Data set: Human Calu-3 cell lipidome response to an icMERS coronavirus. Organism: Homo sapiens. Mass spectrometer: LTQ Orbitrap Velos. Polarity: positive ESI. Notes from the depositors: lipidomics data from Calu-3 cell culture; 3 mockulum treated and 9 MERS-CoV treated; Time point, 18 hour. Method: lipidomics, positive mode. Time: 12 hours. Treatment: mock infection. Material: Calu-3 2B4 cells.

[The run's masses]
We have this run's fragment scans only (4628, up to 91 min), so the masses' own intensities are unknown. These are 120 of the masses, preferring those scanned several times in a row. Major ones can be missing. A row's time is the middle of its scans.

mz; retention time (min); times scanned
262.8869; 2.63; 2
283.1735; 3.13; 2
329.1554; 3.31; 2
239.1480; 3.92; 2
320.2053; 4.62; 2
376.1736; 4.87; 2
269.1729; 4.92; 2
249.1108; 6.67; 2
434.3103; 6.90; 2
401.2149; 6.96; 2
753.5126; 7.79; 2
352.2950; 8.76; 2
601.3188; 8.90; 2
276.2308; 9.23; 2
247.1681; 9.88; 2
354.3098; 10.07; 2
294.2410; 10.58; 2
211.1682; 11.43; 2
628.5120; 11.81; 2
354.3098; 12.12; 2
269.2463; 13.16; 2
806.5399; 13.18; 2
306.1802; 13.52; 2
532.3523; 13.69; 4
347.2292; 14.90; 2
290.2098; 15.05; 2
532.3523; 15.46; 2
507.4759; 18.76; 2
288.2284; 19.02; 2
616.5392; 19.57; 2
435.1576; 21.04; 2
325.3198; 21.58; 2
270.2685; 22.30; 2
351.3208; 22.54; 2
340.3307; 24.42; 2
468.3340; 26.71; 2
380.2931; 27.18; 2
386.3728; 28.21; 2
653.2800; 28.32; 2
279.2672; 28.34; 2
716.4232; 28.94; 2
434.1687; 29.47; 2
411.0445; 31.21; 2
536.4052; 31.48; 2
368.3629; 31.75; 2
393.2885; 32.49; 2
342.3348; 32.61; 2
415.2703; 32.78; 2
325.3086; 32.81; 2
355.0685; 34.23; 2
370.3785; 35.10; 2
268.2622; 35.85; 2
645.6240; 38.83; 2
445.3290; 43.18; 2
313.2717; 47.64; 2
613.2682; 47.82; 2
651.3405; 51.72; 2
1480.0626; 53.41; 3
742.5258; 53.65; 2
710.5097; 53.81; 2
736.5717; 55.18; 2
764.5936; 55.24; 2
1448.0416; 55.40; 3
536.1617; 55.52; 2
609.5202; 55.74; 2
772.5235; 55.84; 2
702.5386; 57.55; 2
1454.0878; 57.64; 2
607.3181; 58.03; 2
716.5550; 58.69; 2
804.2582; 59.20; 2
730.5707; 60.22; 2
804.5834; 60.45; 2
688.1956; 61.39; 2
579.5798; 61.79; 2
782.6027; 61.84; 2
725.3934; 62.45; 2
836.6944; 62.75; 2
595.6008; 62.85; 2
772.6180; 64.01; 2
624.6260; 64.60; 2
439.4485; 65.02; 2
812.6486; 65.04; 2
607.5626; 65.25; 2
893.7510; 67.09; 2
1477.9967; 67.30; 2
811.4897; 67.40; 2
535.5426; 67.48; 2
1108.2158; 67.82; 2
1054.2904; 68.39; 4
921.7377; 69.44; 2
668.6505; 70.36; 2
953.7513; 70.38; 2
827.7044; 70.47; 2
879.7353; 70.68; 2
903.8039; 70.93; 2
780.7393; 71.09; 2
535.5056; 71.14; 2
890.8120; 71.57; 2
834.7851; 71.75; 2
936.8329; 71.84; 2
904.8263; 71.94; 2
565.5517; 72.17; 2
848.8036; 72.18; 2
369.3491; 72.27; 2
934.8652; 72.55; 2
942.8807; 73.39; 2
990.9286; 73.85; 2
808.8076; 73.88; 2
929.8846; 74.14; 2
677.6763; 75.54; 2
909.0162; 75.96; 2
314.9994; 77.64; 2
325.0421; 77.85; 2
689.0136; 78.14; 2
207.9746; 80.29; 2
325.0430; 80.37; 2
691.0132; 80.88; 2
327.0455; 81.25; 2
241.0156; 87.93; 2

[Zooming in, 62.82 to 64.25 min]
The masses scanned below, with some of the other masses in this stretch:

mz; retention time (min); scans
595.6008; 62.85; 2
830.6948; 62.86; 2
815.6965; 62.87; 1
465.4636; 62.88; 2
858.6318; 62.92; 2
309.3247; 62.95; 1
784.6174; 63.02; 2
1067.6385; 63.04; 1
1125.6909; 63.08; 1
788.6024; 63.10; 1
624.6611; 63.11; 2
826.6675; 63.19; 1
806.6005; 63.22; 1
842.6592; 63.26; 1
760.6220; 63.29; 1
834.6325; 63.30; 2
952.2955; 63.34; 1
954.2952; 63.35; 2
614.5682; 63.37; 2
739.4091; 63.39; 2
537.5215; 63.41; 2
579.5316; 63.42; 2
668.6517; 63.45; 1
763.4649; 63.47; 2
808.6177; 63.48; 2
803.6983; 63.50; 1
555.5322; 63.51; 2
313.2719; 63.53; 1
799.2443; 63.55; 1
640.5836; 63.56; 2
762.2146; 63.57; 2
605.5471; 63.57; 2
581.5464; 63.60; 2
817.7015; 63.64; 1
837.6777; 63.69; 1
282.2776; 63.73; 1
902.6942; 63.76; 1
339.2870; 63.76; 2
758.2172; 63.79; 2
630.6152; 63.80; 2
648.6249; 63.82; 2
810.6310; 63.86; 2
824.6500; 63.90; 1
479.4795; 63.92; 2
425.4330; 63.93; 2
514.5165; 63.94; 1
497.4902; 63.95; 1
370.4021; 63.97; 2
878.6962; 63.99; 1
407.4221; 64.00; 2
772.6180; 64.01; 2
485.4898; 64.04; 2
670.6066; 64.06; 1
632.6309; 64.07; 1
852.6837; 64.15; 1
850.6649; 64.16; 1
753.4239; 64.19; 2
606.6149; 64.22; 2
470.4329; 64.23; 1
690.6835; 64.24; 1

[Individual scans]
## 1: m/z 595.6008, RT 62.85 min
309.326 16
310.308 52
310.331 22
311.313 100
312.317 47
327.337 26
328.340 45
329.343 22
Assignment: Ion formula probably C38H77N2O2+. What was isolated is the M+2 isotope of that ion.

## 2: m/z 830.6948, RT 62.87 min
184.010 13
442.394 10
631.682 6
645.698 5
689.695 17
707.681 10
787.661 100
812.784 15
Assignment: Composition C48H97NO7P+; not identified further. A better scan would help confirm this.

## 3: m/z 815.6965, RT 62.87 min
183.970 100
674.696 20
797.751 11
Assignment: Ion formula probably C47H96N2O6P+. A better scan would help confirm this. Some main peaks are unassigned, so the spectrum may be mixed.

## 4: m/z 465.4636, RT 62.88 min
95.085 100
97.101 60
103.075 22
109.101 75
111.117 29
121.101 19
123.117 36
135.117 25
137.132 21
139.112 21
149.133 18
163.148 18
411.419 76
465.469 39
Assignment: Ion formula probably C31H61O2+. This ion alone may not settle the call.
Assigned peaks:
- m/z 465.469 C31H61O2+ precursor
- m/z 411.419 C27H55O2+ loss of C4H6
- m/z 163.148 C12H19+
- m/z 149.133 C11H17+
- m/z 139.112 C9H15O+
- m/z 137.132 C10H17+
- m/z 135.117 C10H15+
- m/z 123.117 C9H15+
- m/z 121.101 C9H13+
- m/z 111.117 C8H15+
- m/z 109.101 C8H13+
- m/z 103.075 C5H11O2+
- m/z 97.101 C7H13+
- m/z 95.085 C7H11+

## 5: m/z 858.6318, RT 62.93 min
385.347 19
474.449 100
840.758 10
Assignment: Composition C51H89NO7P+; not identified further. A better scan would help confirm this.

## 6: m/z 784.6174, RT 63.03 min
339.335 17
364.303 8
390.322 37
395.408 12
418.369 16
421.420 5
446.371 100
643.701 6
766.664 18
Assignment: Ion formula probably C45H87NO7P+.

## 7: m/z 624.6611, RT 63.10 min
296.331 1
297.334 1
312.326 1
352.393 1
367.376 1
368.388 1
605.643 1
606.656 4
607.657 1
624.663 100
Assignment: Likely formula C41H85NO2 ([M+H]+, ion C41H86NO2+).
Assigned peaks:
- m/z 624.663 C41H86NO2+ precursor
- m/z 606.656 C41H84NO+ loss of H2O
- m/z 368.388 C24H50NO+
- m/z 352.393 C24H50N+
- m/z 312.326 C20H42NO+
- m/z 296.331 C20H42N+

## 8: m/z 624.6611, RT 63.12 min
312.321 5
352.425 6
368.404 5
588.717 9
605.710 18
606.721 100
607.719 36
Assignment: Composition C41H86NO2+; not identified further. A better scan would help confirm this.

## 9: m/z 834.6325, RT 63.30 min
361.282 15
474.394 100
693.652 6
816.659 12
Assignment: Composition C49H89NO7P+; not identified further. Likely class: Glycerophospholipids. A better scan would help confirm this.
Assigned peaks:
- m/z 693.652 C48H85O2+ loss of CH4NO5P
- m/z 474.394 C30H52NO3+

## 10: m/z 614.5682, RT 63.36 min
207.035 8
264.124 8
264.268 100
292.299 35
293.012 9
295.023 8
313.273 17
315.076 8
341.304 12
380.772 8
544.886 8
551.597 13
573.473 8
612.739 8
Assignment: Ion formula probably C37H76NO5+.
Assigned peaks:
- m/z 341.304 C21H41O3+
- m/z 313.273 C19H37O3+
- m/z 292.299 C20H38N+
- m/z 264.268 C18H34N+

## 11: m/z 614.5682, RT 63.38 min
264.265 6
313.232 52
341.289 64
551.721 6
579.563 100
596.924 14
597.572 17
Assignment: Ion formula probably C37H76NO5+. A better scan would help confirm this.

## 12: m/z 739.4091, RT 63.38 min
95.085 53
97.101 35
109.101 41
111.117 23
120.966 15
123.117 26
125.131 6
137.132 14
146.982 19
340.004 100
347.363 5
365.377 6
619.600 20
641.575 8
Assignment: Low-mass fragments fit 137.132 C10H17+, 123.117 C9H15+, 111.117 C8H15+, 109.101 C8H13+, 97.101 C7H13+, 95.085 C7H11+. No formula scored well. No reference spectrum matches.

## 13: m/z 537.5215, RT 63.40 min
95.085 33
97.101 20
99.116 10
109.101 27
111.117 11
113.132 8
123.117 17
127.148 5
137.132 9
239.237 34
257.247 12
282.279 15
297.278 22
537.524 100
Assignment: Ion formula probably C35H69O3+. This ion alone may not settle the call.
Assigned peaks:
- m/z 537.524 C35H69O3+ precursor
- m/z 297.278 C19H37O2+
- m/z 257.247 C16H33O2+
- m/z 239.237 C16H31O+
- m/z 137.132 C10H17+
- m/z 127.148 C9H19+
- m/z 123.117 C9H15+
- m/z 113.132 C8H17+
- m/z 111.117 C8H15+
- m/z 109.101 C8H13+
- m/z 99.116 C7H15+
- m/z 97.101 C7H13+
- m/z 95.085 C7H11+

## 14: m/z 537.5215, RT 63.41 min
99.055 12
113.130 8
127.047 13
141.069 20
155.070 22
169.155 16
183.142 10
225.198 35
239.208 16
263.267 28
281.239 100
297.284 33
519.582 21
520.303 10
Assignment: Ion formula probably C35H69O3+. This ion alone may not settle the call. Some main peaks are unassigned, so the spectrum may be mixed.

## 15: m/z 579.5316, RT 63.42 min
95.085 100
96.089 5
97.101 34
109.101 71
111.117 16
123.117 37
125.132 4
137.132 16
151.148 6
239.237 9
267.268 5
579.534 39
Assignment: Ion formula probably C37H71O4+.
Assigned peaks:
- m/z 579.534 C37H71O4+ precursor
- m/z 267.268 C18H35O+
- m/z 239.237 C16H31O+
- m/z 151.148 C11H19+
- m/z 137.132 C10H17+
- m/z 125.132 C9H17+
- m/z 123.117 C9H15+
- m/z 111.117 C8H15+
- m/z 109.101 C8H13+
- m/z 97.101 C7H13+
- m/z 95.085 C7H11+

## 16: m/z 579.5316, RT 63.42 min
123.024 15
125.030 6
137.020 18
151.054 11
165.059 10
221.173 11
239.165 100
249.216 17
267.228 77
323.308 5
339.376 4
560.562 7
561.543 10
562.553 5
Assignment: Composition C37H71O4+; not identified further. A better scan would help confirm this.

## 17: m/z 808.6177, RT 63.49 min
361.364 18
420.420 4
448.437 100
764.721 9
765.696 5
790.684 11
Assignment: Composition C47H87NO7P+; not identified further. A better scan would help confirm this.

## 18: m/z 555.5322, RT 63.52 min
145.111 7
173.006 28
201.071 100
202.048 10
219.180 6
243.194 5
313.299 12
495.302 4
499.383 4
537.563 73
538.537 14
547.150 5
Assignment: Ion formula probably C35H71O4+. A better scan would help confirm this.

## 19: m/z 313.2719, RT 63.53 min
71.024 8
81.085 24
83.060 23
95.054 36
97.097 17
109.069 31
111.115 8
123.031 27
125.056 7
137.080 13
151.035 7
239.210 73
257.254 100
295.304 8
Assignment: Ion formula probably C19H37O3+. A better scan would help confirm this. Some main peaks are unassigned, so the spectrum may be mixed.

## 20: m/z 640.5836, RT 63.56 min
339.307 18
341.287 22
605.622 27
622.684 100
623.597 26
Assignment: Ion formula probably C39H78NO5+. A better scan would help confirm this. Some main peaks are unassigned, so the spectrum may be mixed.

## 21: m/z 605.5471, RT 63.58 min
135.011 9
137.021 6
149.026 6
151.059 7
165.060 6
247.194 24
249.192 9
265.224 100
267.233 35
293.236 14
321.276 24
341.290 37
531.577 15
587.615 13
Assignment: Composition C39H73O4+; not identified further. A better scan would help confirm this.

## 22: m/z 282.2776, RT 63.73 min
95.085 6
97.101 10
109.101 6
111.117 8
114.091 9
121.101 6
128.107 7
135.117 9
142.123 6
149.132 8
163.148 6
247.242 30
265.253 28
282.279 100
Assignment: Tentatively the lipid FA 18:1 amide (C18H35NO, [M+H]+).
Assigned peaks:
- m/z 282.279 C18H36NO+ precursor
- m/z 265.253 C18H33O+ loss of NH3
- m/z 247.242 C18H31+ loss of H2O + NH3
- m/z 149.132 C11H17+
- m/z 142.123 C8H16NO+ loss of C10H20
- m/z 135.117 C10H15+
- m/z 128.107 C7H14NO+ loss of C11H22
- m/z 121.101 C9H13+
- m/z 114.091 C6H12NO+ loss of C12H24
- m/z 111.117 C8H15+ loss of C10H21NO
- m/z 109.101 C8H13+ loss of C10H23NO
- m/z 97.101 C7H13+ loss of C11H23NO
- m/z 95.085 C7H11+ loss of C11H25NO

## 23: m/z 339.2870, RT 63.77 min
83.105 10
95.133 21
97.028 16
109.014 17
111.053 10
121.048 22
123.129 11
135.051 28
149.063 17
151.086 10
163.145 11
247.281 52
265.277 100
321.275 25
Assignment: Composition C21H39O3+; not identified further. A better scan would help confirm this. Some main peaks are unassigned, so the spectrum may be mixed.

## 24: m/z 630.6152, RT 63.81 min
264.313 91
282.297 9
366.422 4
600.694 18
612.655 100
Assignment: Composition C42H80NO2+; not identified further. A better scan would help confirm this. Some main peaks are unassigned, so the spectrum may be mixed.

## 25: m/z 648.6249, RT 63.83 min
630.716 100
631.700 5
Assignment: Composition C42H82NO3+; not identified further. A better scan would help confirm this. Some main peaks are unassigned, so the spectrum may be mixed.

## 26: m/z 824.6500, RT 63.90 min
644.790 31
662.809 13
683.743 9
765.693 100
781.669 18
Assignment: Ion formula probably C46H92NNaO7P+. A better scan would help confirm this. Some main peaks are unassigned, so the spectrum may be mixed.

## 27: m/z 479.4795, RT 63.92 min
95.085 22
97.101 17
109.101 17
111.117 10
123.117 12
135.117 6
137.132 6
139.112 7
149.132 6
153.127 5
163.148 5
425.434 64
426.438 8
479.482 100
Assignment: Ion formula probably C32H63O2+.
Assigned peaks:
- m/z 479.482 C32H63O2+ precursor
- m/z 425.434 C28H57O2+ loss of C4H6
- m/z 163.148 C12H19+
- m/z 153.127 C10H17O+
- m/z 149.132 C11H17+
- m/z 139.112 C9H15O+
- m/z 137.132 C10H17+
- m/z 135.117 C10H15+
- m/z 123.117 C9H15+
- m/z 111.117 C8H15+
- m/z 109.101 C8H13+
- m/z 97.101 C7H13+
- m/z 95.085 C7H11+

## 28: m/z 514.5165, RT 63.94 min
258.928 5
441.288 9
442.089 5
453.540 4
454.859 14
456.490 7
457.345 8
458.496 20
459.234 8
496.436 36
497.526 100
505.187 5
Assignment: Ion formula probably C32H68NO3+. A better scan would help confirm this. Some main peaks are unassigned, so the spectrum may be mixed.

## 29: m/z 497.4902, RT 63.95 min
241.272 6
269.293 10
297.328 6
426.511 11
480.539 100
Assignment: Ion formula probably C32H65O3+. A better scan would help confirm this.

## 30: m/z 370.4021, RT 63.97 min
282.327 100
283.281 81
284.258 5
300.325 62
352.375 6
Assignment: Ion formula probably C24H52NO+.
Assigned peaks:
- m/z 300.325 C19H42NO+ loss of C5H10

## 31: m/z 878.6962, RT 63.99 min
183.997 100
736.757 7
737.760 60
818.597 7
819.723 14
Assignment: Ion formula probably C52H97NO7P+. This ion alone may not settle the call. Some main peaks are unassigned, so the spectrum may be mixed.

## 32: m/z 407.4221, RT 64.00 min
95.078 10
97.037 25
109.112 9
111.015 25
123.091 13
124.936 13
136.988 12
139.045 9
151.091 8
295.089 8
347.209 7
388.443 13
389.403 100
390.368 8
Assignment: Composition C28H55O+; not identified further. A better scan would help confirm this. Some main peaks are unassigned, so the spectrum may be mixed.

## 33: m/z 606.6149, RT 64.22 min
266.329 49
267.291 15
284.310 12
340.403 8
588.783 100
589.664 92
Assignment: Composition C40H80NO2+; not identified further. A better scan would help confirm this. Some main peaks are unassigned, so the spectrum may be mixed.

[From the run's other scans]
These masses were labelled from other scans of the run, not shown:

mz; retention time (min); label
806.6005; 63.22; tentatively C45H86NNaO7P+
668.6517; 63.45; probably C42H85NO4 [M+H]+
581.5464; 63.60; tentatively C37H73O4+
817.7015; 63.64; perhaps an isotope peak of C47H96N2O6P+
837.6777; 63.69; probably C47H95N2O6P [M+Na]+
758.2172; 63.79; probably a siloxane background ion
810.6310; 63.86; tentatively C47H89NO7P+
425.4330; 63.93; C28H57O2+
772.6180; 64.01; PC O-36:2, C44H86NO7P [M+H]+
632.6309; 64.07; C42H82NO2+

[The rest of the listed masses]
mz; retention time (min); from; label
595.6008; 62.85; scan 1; perhaps an isotope peak of C38H77N2O2+
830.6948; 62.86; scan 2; probably C48H97NO7P+
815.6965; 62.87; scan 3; tentatively C47H96N2O6P+ (the spectrum may be mixed)
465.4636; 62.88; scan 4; tentatively C31H61O2+
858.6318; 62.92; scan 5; probably C51H89NO7P+
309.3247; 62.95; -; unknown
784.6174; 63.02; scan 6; tentatively C45H87NO7P+
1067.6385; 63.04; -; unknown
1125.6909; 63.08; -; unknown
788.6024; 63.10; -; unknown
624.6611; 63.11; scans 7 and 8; probably C41H85NO2 [M+H]+
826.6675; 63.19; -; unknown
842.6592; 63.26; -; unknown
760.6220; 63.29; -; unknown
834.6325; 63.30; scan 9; probably C49H89NO7P+
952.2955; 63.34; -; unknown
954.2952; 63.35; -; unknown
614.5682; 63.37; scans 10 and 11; tentatively C37H76NO5+
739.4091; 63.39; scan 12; unknown
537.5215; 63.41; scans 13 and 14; tentatively C35H69O3+
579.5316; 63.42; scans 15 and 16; tentatively C37H71O4+
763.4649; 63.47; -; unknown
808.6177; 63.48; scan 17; probably C47H87NO7P+
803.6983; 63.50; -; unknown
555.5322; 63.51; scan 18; tentatively C35H71O4+
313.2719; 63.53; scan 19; tentatively C19H37O3+ (the spectrum may be mixed)
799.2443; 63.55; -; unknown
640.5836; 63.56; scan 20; tentatively C39H78NO5+ (the spectrum may be mixed)
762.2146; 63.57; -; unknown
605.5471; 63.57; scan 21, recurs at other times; probably C39H73O4+ (perhaps background, or a peak's tail)
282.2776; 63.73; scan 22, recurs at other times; tentatively FA 18:1 amide, C18H35NO [M+H]+, usually a lab contaminant (perhaps background, or a peak's tail)
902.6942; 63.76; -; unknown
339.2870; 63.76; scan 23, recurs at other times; probably C21H39O3+ (the spectrum may be mixed) (perhaps background, or a peak's tail)
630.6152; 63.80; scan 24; probably C42H80NO2+ (the spectrum may be mixed)
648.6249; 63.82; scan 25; probably C42H82NO3+ (the spectrum may be mixed)
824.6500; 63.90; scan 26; tentatively C46H92NNaO7P+ (the spectrum may be mixed)
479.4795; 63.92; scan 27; tentatively C32H63O2+
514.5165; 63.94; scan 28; tentatively C32H68NO3+ (the spectrum may be mixed)
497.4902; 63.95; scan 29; tentatively C32H65O3+
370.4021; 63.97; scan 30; tentatively C24H52NO+
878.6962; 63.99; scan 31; tentatively C52H97NO7P+ (the spectrum may be mixed)
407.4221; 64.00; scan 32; probably C28H55O+ (the spectrum may be mixed)
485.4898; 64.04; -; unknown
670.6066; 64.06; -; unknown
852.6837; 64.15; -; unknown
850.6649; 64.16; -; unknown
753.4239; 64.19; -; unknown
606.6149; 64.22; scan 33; probably C40H80NO2+ (the spectrum may be mixed)
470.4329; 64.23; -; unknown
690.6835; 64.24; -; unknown